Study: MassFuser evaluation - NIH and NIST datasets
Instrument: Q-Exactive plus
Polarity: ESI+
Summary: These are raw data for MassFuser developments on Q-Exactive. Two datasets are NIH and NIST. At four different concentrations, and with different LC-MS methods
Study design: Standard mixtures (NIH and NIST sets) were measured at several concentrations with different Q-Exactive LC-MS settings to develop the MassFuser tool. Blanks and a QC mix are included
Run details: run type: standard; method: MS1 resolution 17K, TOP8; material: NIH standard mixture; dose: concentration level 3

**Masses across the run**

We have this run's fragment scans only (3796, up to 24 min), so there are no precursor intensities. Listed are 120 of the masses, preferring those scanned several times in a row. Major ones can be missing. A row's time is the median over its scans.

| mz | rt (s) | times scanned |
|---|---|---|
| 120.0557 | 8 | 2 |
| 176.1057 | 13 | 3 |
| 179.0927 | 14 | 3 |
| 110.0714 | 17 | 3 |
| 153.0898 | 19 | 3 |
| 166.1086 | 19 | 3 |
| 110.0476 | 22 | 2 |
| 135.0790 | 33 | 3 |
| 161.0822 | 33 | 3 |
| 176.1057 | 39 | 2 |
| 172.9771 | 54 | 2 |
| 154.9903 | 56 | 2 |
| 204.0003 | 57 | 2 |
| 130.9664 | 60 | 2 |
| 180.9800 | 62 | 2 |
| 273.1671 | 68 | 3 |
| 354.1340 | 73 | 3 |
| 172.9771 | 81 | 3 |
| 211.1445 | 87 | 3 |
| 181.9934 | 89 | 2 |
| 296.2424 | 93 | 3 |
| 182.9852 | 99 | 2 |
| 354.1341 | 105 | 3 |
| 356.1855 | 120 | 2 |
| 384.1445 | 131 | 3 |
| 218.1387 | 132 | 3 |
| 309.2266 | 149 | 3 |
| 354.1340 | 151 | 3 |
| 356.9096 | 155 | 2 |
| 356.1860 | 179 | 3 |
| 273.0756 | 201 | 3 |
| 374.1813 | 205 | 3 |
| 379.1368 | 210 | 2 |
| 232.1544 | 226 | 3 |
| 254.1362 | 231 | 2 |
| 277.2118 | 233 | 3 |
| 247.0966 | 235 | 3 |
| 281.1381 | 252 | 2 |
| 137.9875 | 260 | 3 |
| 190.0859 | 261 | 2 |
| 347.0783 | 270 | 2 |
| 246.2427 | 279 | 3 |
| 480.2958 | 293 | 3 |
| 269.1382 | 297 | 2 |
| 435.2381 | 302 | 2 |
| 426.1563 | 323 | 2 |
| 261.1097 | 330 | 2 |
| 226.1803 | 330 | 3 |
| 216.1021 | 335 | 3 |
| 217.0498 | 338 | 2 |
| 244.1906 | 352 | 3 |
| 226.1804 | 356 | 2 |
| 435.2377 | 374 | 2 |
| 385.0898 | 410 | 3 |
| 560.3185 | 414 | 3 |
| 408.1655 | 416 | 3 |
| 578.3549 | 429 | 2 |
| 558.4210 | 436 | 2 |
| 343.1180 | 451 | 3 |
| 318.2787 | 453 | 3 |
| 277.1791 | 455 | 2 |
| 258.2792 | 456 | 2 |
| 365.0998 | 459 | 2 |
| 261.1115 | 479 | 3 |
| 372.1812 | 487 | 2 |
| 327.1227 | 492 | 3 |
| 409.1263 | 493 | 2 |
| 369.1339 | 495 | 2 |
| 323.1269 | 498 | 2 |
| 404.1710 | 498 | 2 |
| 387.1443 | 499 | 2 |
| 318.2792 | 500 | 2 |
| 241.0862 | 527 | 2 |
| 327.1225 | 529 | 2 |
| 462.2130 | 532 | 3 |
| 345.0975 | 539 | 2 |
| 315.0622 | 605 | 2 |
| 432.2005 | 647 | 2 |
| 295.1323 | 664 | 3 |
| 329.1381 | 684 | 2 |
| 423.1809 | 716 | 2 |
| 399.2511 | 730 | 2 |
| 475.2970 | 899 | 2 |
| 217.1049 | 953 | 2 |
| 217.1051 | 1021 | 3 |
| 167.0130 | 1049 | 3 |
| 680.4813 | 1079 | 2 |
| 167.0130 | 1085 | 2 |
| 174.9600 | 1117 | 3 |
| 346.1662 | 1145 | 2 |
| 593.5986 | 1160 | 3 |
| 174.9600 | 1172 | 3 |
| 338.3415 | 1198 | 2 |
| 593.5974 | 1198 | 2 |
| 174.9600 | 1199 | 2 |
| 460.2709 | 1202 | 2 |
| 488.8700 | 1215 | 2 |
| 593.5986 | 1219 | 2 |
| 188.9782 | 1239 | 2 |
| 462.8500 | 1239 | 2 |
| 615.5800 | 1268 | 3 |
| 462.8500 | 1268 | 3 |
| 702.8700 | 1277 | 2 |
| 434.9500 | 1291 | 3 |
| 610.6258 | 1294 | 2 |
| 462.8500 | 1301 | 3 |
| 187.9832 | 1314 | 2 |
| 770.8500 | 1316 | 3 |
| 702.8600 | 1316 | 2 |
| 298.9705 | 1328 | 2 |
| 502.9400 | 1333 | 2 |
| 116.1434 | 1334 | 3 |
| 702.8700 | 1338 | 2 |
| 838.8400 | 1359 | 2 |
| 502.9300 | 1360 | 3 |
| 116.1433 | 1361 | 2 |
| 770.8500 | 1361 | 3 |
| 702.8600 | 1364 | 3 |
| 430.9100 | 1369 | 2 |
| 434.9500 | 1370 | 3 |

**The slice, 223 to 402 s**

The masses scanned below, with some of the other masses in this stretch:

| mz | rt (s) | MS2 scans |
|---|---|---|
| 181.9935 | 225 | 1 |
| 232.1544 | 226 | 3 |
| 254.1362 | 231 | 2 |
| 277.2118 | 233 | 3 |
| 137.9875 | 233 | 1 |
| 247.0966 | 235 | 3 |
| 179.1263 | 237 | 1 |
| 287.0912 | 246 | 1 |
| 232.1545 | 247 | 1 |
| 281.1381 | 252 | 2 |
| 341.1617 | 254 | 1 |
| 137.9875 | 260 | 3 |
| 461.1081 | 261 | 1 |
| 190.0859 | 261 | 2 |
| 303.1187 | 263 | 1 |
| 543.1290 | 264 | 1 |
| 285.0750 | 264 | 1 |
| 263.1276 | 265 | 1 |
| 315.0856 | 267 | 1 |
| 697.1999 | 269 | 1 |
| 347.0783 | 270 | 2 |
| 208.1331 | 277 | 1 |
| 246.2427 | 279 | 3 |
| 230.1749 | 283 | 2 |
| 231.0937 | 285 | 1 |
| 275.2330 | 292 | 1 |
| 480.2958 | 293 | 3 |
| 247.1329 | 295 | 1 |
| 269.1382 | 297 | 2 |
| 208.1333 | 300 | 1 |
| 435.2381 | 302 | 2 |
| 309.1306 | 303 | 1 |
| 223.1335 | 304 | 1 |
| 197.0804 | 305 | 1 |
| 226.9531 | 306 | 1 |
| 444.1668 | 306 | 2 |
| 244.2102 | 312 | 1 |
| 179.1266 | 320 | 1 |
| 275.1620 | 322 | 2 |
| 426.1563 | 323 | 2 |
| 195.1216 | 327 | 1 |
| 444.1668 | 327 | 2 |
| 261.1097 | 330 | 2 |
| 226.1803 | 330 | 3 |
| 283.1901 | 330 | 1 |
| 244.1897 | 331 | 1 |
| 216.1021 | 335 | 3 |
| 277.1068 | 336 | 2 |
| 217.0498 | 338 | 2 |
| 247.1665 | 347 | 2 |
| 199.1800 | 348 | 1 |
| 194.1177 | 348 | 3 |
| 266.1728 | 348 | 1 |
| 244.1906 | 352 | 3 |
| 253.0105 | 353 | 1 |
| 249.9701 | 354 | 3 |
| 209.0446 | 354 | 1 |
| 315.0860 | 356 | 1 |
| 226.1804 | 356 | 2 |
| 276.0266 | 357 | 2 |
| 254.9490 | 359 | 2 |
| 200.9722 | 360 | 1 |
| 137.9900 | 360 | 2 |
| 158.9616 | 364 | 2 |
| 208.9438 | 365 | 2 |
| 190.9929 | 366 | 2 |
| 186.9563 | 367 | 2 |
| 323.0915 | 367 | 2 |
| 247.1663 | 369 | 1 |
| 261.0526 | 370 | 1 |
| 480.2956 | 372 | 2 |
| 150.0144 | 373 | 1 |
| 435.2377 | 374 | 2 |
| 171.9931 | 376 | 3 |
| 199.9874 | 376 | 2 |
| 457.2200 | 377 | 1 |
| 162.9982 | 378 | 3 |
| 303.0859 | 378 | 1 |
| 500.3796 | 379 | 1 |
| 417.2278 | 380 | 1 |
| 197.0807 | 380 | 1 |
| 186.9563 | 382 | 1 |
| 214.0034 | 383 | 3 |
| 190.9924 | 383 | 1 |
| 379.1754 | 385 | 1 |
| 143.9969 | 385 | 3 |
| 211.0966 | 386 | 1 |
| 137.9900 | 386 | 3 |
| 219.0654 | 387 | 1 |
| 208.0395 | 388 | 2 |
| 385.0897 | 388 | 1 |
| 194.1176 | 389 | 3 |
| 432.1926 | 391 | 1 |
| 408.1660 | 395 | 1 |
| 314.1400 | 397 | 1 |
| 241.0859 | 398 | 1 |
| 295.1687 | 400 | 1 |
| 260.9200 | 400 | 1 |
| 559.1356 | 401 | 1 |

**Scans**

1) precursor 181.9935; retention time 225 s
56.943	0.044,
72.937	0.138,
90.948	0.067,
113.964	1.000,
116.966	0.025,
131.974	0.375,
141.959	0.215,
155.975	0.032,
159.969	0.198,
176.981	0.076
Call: Likely inorganic or metal-containing ion. Confidence 0.80.

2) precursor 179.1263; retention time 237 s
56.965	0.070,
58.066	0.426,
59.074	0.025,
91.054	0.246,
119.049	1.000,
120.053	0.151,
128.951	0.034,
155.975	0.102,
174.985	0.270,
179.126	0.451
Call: Ion formula C11H16NO+; adduct and structure open. The selected precursor is its M+1 isotope peak. Confidence 0.98.

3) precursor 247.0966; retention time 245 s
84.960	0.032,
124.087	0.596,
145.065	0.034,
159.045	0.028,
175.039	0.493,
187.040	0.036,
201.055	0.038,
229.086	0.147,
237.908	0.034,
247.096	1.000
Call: Ion C14H15O4+, likely [M+H]+ of C14H14O4; structure open. Confidence 0.71.
Candidates for C14H14O4 [M+H]+, with the chance of each: columbianetin, CC(C)(O)C1Cc2c(ccc3ccc(=O)oc23)O1 0.26 | CC1(C)Oc2ccc3ccc(=O)oc3c2CC1O 0.19 | Marmesin, CC(C)(O)C1Cc2cc3ccc(=O)oc3cc2O1 0.16 | Aegelinol, CC1(C)Oc2cc3oc(=O)ccc3cc2CC1O 0.03 | none of these 0.36
Peaks: m/z 247.096 C14H15O4+ precursor | m/z 229.086 C14H13O3+ loss of H2O | m/z 201.055 C12H9O3+ loss of C2H6O | m/z 187.040 C11H7O3+ loss of C3H8O | m/z 175.039 C10H7O3+ loss of C4H8O | m/z 159.045 C10H7O2+ loss of C4H8O2 | m/z 145.065 C10H9O+

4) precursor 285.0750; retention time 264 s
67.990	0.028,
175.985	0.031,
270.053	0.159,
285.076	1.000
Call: Tentative composition C16H13O5+. Confidence 0.54.
Candidates for C16H12O5 [M+H]+, with the chance of each: Genkwanin, COc1cc(O)c2c(=O)cc(-c3ccc(O)cc3)oc2c1 0.27 | none of these 0.73
Peaks: m/z 285.076 C16H13O5+ precursor | m/z 270.053 C15H10O5+• | m/z 67.990 C3O2+•

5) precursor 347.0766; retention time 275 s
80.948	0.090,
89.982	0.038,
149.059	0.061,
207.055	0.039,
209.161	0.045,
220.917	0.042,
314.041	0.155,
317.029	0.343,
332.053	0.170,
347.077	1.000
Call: [M+H]+ of C17H14O8; a weak lead is COc1c(O)c(OC)c2oc(-c3ccc(O)c(O)c3)cc(=O)c2c1O or something close to it. Confidence 0.60.
Peaks: m/z 347.077 C17H15O8+ precursor | m/z 332.053 C16H12O8+• | m/z 317.029 C15H9O8+ loss of C2H6 | m/z 314.041 C16H10O7+• | m/z 149.059 C9H9O2+

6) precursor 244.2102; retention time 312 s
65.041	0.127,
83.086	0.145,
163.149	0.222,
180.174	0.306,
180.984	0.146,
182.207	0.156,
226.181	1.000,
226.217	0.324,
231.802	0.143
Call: No annotation.

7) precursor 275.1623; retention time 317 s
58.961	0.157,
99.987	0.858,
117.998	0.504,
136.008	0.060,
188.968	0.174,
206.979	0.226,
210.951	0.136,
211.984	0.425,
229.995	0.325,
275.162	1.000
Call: Ion formula C15H24NaO3+; adduct and structure open. This ion alone may not settle the call. Much of the strong signal is not assigned to this ion.

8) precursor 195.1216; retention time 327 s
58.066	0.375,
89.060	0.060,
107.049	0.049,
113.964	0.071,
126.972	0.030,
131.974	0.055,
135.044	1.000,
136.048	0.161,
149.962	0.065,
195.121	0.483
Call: Ion formula C11H16NO2+; adduct and structure open. The selected precursor is its M+1 isotope peak. Confidence 0.92.

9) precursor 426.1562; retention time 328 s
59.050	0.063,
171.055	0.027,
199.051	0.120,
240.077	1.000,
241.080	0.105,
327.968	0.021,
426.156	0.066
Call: Ion C24H20N5O3+, likely [M+H]+ of C24H19N5O3; structure open. Confidence 0.80. Likely class: Diazanaphthalenes.
Candidates for C24H21N5O4 [M+H-H2O]+, with the chance of each: Cottoquinazoline F, CC1NC2N(C1=O)c1ccccc1C21CC2C(=O)N(C)C(O1)c1nc3ccccc3c(=O)n12 0.07 | Fumiquinazoline, CC1NC2N(C1=O)c1ccccc1C21CC2C(=O)NC(C)(O1)c1nc3ccccc3c(=O)n12 0.03 | none of these 0.90
Peaks: m/z 426.156 C24H20N5O3+ precursor | m/z 240.077 C13H10N3O2+ | m/z 199.051 C11H7N2O2+ | m/z 59.050 C3H7O+

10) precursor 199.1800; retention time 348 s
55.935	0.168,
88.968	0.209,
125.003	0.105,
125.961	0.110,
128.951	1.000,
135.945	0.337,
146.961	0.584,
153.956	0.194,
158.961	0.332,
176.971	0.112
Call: Likely inorganic or metal-containing ion. Confidence 0.80.

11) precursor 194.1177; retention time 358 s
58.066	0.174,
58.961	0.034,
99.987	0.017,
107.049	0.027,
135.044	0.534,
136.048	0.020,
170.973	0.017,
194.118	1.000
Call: Tentatively (4-carboxyphenyl)methyl-trimethylazanium, C[N+](C)(C)Cc1ccc(C(=O)O)cc1 (C11H16NO2, [M]+). Confidence 0.57.
Candidates for C11H16NO2 [M]+, with the chance of each: (4-carboxyphenyl)methyl-trimethylazanium, C[N+](C)(C)Cc1ccc(C(=O)O)cc1 0.57 | (3-carboxyphenyl)methyl-trimethylazanium, C[N+](C)(C)Cc1cccc(C(=O)O)c1 0.06 | none of these 0.37
Peaks: m/z 194.118 C11H16NO2+ precursor | m/z 135.044 C8H7O2+ loss of C3H9N | m/z 107.049 C7H7O+ loss of C4H9NO | m/z 58.066 C3H8N+

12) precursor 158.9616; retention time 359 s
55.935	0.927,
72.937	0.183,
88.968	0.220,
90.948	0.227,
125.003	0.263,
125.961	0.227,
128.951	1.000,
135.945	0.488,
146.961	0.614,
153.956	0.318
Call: Likely salt cluster ion. Confidence 0.80.

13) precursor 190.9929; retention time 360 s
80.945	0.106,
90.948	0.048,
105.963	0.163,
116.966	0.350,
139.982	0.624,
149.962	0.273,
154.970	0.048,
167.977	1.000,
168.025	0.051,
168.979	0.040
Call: Likely inorganic or metal-containing ion. Confidence 0.80.

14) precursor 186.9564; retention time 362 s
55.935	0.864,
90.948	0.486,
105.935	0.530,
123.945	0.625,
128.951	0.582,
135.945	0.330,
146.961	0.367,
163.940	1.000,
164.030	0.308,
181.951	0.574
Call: Likely inorganic or metal-containing ion. Confidence 0.80.

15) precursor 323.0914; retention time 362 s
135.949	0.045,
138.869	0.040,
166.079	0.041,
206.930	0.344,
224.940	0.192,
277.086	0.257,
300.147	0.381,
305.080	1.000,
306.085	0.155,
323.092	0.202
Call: Precursor loses H2O to 305.080, CH2O2 to 277.086.

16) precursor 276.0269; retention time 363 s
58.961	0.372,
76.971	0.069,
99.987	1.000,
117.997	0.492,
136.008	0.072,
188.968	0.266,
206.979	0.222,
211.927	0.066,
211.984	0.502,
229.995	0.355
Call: Likely inorganic or metal-containing ion. Confidence 0.80.

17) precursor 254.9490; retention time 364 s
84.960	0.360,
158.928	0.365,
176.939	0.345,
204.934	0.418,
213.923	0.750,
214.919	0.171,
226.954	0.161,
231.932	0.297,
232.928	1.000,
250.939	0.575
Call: Likely inorganic or metal-containing ion. Confidence 0.80.

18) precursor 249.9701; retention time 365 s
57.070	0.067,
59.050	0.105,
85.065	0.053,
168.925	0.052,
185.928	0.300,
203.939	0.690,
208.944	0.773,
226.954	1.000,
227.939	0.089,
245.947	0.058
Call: Likely inorganic or metal-containing ion. Confidence 0.80.

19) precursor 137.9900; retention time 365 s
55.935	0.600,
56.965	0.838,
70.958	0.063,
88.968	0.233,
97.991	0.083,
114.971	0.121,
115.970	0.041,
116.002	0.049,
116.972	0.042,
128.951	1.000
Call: Likely inorganic or metal-containing ion. Confidence 0.80.

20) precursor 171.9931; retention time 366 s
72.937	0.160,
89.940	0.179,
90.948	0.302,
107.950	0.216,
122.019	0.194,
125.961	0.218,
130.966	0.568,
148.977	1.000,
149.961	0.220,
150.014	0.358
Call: Likely inorganic or metal-containing ion. Confidence 0.80.

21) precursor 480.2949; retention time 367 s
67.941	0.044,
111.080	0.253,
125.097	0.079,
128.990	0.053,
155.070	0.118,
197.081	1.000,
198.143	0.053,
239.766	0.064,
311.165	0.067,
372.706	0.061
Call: Ion C26H42NO7+, likely [M+NH4]+ of C26H38O7; structure open. A better scan would help confirm this. Confidence 0.84.
Peaks: m/z 197.081 C10H13O4+ | m/z 155.070 C8H11O3+ | m/z 111.080 C7H11O+

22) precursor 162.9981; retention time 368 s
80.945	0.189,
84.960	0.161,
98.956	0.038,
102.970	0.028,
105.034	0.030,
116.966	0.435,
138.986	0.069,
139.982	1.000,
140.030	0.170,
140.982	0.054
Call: Likely inorganic or metal-containing ion. Confidence 0.80.

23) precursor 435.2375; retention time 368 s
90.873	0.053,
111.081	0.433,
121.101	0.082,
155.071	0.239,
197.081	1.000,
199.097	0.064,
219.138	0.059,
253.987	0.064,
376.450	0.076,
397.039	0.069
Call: [M+H]+ of C24H34O7; a weak lead is Penicyrone B, COc1c(C)c(C(C)(O)C=C(C)C(O)C(C)=CC2(C)OC(C)C3(C)OC23)oc(=O)c1C or something close to it. Confidence 0.70.
Candidates for C24H34O7 [M+H]+, with the chance of each: Penicyrone B, COc1c(C)c(C(C)(O)C=C(C)C(O)C(C)=CC2(C)OC(C)C3(C)OC23)oc(=O)c1C 0.07 | Verrucosidinol, COc1c(C)c(C(C)(O)C(O)C(C)=CC(C)=CC2(C)OC(C)C3(C)OC23)oc(=O)c1C 0.06 | none of these 0.87
Peaks: m/z 219.138 C14H19O2+ | m/z 199.097 C10H15O4+ | m/z 197.081 C10H13O4+ | m/z 155.071 C8H11O3+ | m/z 121.101 C9H13+ | m/z 111.081 C7H11O+

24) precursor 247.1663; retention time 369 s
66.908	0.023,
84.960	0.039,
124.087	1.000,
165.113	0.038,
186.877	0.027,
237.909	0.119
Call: Tentative composition C12H19N6+. Confidence 0.89.
Peaks: m/z 124.087 C6H10N3+

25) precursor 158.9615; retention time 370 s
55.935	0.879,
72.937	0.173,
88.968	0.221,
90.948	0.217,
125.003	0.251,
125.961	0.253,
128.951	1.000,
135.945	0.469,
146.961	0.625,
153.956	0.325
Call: Likely salt cluster ion. Confidence 0.80.

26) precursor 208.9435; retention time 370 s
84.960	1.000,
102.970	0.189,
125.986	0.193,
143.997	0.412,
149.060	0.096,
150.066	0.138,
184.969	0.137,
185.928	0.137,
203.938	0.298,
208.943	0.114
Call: Likely inorganic or metal-containing ion. Confidence 0.80.

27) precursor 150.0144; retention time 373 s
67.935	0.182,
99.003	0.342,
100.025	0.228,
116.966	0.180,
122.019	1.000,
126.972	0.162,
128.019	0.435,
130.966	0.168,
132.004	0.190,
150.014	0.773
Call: Precursor loses H2O to 132.004, CO to 122.019.

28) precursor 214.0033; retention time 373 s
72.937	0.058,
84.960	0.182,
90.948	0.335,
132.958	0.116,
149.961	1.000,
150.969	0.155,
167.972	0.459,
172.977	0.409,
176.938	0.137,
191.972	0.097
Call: Likely inorganic or metal-containing ion. Confidence 0.80.

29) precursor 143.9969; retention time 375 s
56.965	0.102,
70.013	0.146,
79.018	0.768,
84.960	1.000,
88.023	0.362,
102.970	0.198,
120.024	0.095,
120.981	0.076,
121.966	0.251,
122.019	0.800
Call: No annotation.

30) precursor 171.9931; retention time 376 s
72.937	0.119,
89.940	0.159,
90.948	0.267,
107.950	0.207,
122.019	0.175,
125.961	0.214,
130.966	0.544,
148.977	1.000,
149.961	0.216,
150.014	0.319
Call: Likely inorganic or metal-containing ion. Confidence 0.80.

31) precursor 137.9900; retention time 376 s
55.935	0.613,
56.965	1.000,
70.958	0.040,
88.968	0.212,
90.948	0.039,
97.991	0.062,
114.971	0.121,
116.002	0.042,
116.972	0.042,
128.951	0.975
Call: Likely inorganic or metal-containing ion. Confidence 0.80.

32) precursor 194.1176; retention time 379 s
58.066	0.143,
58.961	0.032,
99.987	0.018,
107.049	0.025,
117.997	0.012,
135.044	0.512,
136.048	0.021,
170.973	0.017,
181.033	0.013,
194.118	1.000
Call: Tentatively (4-carboxyphenyl)methyl-trimethylazanium, C[N+](C)(C)Cc1ccc(C(=O)O)cc1 (C11H16NO2, [M]+). Confidence 0.57.
Candidates for C11H16NO2 [M]+, with the chance of each: (4-carboxyphenyl)methyl-trimethylazanium, C[N+](C)(C)Cc1ccc(C(=O)O)cc1 0.57 | (3-carboxyphenyl)methyl-trimethylazanium, C[N+](C)(C)Cc1cccc(C(=O)O)c1 0.06 | none of these 0.37
Peaks: m/z 194.118 C11H16NO2+ precursor | m/z 135.044 C8H7O2+ loss of C3H9N | m/z 107.049 C7H7O+ loss of C4H9NO | m/z 58.066 C3H8N+

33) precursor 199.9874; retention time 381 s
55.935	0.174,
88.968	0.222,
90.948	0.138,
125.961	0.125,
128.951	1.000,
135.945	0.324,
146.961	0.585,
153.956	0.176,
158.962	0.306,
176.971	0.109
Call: Likely inorganic or metal-containing ion. Confidence 0.80.

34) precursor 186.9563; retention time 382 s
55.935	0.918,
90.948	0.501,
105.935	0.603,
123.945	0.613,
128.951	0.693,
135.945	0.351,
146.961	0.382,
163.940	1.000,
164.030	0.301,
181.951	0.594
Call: Likely inorganic or metal-containing ion. Confidence 0.80.

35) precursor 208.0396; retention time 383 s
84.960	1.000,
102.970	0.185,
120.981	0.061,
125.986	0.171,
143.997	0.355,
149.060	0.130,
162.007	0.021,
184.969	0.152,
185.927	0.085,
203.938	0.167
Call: Likely inorganic or metal-containing ion. Confidence 0.80.

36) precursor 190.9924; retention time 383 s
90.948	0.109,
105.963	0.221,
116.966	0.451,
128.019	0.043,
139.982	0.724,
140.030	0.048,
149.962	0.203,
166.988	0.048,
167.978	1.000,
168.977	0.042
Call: Likely inorganic or metal-containing ion. Confidence 0.80.

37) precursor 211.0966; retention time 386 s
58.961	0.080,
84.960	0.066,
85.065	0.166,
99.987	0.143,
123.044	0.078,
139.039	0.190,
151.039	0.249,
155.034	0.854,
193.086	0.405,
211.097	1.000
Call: Tentatively phlorisovalerophenone, CC(C)CC(=O)c1c(O)cc(O)cc1O (C11H14O4, [M+H]+). Confidence 0.62. Likely class: Organooxygen compounds.
Candidates for C11H14O4 [M+H]+, with the chance of each: phlorisovalerophenone, CC(C)CC(=O)c1c(O)cc(O)cc1O 0.62 | 3-methyl-1-(2,4,6-trihydroxyphenyl)butan-2-one, CC(C)C(=O)Cc1c(O)cc(O)cc1O 0.10 | 2-methylbutanoyl phloroglucinol, CCC(C)C(=O)c1c(O)cc(O)cc1O 0.04 | none of these 0.24
Peaks: m/z 211.097 C11H15O4+ precursor | m/z 193.086 C11H13O3+ loss of H2O | m/z 155.034 C7H7O4+ loss of C4H8 | m/z 151.039 C8H7O3+ loss of C3H8O | m/z 139.039 C7H7O3+ loss of C4H8O | m/z 123.044 C7H7O2+ loss of C4H8O2 | m/z 85.065 C5H9O+

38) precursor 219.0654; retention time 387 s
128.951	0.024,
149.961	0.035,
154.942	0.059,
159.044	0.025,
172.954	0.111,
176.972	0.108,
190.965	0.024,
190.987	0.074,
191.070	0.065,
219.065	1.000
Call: Tentative composition C12H11O4+.

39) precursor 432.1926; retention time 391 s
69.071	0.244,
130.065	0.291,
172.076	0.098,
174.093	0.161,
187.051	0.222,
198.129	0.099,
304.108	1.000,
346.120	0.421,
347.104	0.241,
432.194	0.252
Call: Tentatively Asterrelenin, C=CC(C)(C)C12CC3(O)C(=O)Nc4ccccc4C(=O)N3C1N(C(C)=O)c1ccccc12 (C25H25N3O4, [M+H]+). Confidence 0.62. Likely class: Indoles and derivatives.
Candidates for C25H25N3O4 [M+H]+, with the chance of each: Asterrelenin, C=CC(C)(C)C12CC3(O)C(=O)Nc4ccccc4C(=O)N3C1N(C(C)=O)c1ccccc12 0.62 | LL-S490beta, C=CC(C)(C)C12CC3C(=O)Nc4ccccc4C(=O)N3C1N(OC(C)=O)c1ccccc12 0.03 | none of these 0.35
Peaks: m/z 432.194 C25H26N3O4+ precursor | m/z 347.104 C20H15N2O4+ loss of C5H11N | m/z 346.120 C20H16N3O3+ loss of C5H10O | m/z 304.108 C18H14N3O2+ | m/z 198.129 C14H16N+ | m/z 187.051 C10H7N2O2+ | m/z 172.076 C11H10NO+ | m/z 130.065 C9H8N+ | m/z 69.071 C5H9+

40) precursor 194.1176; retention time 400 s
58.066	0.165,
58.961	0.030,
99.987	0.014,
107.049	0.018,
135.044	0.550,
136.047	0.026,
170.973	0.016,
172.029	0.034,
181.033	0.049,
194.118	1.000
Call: Tentatively (4-carboxyphenyl)methyl-trimethylazanium, C[N+](C)(C)Cc1ccc(C(=O)O)cc1 (C11H16NO2, [M]+). Confidence 0.56.
Candidates for C11H16NO2 [M]+, with the chance of each: (4-carboxyphenyl)methyl-trimethylazanium, C[N+](C)(C)Cc1ccc(C(=O)O)cc1 0.56 | (3-carboxyphenyl)methyl-trimethylazanium, C[N+](C)(C)Cc1cccc(C(=O)O)c1 0.06 | none of these 0.38
Peaks: m/z 194.118 C11H16NO2+ precursor | m/z 135.044 C8H7O2+ loss of C3H9N | m/z 58.066 C3H8N+

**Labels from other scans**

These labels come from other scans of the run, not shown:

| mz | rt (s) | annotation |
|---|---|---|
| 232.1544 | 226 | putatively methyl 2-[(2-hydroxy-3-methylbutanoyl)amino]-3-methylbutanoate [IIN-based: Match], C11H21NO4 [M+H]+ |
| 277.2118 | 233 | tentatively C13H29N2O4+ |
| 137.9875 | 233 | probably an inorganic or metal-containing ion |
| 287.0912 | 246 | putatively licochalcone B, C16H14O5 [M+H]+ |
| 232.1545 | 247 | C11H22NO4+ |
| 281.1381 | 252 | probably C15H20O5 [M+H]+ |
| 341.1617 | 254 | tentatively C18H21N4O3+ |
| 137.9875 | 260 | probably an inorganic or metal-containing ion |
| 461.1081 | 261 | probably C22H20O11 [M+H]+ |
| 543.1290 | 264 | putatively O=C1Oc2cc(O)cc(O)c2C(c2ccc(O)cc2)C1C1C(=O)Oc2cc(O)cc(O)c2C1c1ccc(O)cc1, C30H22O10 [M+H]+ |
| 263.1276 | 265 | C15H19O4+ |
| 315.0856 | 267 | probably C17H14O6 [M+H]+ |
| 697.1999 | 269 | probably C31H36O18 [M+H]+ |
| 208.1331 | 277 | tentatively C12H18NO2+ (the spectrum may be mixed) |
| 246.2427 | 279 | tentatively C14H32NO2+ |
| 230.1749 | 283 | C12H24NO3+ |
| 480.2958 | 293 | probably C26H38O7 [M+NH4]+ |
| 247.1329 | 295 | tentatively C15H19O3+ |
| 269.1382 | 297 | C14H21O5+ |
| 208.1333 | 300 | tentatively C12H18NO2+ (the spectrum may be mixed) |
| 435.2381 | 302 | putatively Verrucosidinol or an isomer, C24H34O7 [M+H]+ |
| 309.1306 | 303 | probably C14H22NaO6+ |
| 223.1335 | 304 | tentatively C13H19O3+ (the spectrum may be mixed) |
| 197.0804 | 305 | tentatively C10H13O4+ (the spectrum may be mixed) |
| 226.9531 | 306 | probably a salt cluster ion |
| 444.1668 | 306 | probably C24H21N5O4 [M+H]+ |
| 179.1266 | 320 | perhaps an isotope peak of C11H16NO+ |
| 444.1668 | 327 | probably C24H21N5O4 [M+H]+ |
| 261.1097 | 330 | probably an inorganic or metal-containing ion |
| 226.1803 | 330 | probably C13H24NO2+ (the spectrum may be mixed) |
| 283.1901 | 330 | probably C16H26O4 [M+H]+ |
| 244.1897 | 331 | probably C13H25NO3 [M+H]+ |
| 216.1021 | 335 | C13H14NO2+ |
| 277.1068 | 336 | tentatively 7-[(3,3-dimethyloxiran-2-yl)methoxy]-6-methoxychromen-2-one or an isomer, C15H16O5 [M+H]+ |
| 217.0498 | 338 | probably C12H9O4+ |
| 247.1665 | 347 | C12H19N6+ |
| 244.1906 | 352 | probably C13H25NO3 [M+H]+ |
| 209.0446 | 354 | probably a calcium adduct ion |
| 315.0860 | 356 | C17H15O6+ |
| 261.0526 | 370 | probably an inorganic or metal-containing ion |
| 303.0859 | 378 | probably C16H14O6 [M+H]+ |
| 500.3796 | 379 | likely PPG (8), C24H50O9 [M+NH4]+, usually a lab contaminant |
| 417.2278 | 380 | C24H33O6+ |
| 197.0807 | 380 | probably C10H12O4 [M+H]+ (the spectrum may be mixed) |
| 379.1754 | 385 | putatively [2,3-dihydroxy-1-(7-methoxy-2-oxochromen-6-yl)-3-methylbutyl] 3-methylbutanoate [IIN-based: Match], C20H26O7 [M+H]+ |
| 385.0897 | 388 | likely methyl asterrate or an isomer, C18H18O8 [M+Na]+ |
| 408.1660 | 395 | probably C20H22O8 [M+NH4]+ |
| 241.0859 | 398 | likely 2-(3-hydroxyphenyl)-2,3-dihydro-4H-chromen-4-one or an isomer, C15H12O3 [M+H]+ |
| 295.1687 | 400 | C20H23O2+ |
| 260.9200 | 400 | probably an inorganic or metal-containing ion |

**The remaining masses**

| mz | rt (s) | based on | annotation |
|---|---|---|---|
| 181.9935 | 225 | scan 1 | probably an inorganic or metal-containing ion |
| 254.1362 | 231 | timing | probably [M+Na]+ of the molecule that gives 232.1544 (C11H21NO4) |
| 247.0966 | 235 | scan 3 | probably C14H14O4 [M+H]+ |
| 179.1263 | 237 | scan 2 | perhaps an isotope peak of C11H16NO+ |
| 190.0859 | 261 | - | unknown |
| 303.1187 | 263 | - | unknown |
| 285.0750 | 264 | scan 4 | tentatively C16H13O5+ |
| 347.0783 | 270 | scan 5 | tentatively COc1c(O)c(OC)c2oc(-c3ccc(O)c(O)c3)cc(=O)c2c1O or an isomer, C17H14O8 [M+H]+ |
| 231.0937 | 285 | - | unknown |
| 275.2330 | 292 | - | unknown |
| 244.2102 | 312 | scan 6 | unknown |
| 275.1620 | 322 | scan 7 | probably C15H24NaO3+ (the spectrum may be mixed) |
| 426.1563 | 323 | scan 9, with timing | probably [M+H-H2O]+ of the molecule that gives 444.1668 (C24H21N5O4) |
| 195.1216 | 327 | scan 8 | perhaps an isotope peak of C11H16NO2+ |
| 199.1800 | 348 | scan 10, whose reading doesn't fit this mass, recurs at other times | unknown (perhaps background, or a peak's tail) |
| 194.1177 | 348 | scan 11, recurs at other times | tentatively (4-carboxyphenyl)methyl-trimethylazanium, C11H16NO2 [M]+, usually a lab contaminant (perhaps background, or a peak's tail) |
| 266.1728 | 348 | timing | probably [M+Na]+ of the molecule that gives 244.1906 (C13H25NO3) |
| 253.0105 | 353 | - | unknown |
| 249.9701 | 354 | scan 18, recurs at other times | probably an inorganic or metal-containing ion (perhaps background, or a peak's tail) |
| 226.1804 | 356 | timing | probably [M+H-H2O]+ of the molecule that gives 244.1906 (C13H25NO3) |
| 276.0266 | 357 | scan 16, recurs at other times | probably an inorganic or metal-containing ion (perhaps background, or a peak's tail) |
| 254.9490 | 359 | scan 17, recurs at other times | probably an inorganic or metal-containing ion (perhaps background, or a peak's tail) |
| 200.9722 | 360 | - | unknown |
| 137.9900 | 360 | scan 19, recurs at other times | probably an inorganic or metal-containing ion (perhaps background, or a peak's tail) |
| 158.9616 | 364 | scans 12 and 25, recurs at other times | probably a salt cluster ion (perhaps background, or a peak's tail) |
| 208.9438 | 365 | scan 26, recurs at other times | probably an inorganic or metal-containing ion (perhaps background, or a peak's tail) |
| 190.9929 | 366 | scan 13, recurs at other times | probably an inorganic or metal-containing ion (perhaps background, or a peak's tail) |
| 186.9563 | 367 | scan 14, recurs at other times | probably an inorganic or metal-containing ion (perhaps background, or a peak's tail) |
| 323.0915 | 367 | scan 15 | unknown |
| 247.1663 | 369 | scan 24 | tentatively C12H19N6+ |
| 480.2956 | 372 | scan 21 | probably C26H38O7 [M+NH4]+ |
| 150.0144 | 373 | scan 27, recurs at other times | unknown (perhaps background, or a peak's tail) |
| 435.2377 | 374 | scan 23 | tentatively Penicyrone B or an isomer, C24H34O7 [M+H]+ |
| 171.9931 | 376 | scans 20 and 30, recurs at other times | probably an inorganic or metal-containing ion (perhaps background, or a peak's tail) |
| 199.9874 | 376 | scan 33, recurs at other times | probably an inorganic or metal-containing ion (perhaps background, or a peak's tail) |
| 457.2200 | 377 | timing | probably [M+Na]+ of the molecule that gives 435.2377 (tentatively Penicyrone B or an isomer) |
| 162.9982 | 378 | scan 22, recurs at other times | probably an inorganic or metal-containing ion (perhaps background, or a peak's tail) |
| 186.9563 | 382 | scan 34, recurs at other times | probably an inorganic or metal-containing ion (perhaps background, or a peak's tail) |
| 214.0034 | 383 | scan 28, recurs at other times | probably an inorganic or metal-containing ion (perhaps background, or a peak's tail) |
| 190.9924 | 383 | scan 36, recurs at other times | probably an inorganic or metal-containing ion (perhaps background, or a peak's tail) |
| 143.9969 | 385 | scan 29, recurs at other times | unknown (perhaps background, or a peak's tail) |
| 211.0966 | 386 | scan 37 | tentatively phlorisovalerophenone, C11H14O4 [M+H]+ |
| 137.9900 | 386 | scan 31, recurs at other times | probably an inorganic or metal-containing ion (perhaps background, or a peak's tail) |
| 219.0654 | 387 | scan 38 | tentatively C12H11O4+ |
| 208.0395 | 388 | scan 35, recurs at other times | probably an inorganic or metal-containing ion (perhaps background, or a peak's tail) |
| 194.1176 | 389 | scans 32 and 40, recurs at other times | tentatively (4-carboxyphenyl)methyl-trimethylazanium, C11H16NO2 [M]+, usually a lab contaminant (perhaps background, or a peak's tail) |
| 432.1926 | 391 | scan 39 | tentatively Asterrelenin, C25H25N3O4 [M+H]+ |
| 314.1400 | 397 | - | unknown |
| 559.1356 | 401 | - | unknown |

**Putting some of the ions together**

- At 226 s, 2 masses probably come from one molecule, putatively methyl 2-[(2-hydroxy-3-methylbutanoyl)amino]-3-methylbutanoate [IIN-based: Match] (C11H21NO4): 232.1544 [M+H]+ and 254.1362 [M+Na]+.
- At 327 s, 2 masses probably come from one molecule, C24H21N5O4: 444.1668 [M+H]+ and 426.1563 [M+H-H2O]+.
- At 352 s, 3 masses probably come from one molecule, C13H25NO3: 244.1906 [M+H]+, 266.1728 [M+Na]+ and 226.1804 [M+H-H2O]+.
- At 374 s, 2 masses probably come from one molecule, tentatively Penicyrone B or an isomer (C24H34O7): 435.2377 [M+H]+ and 457.2200 [M+Na]+.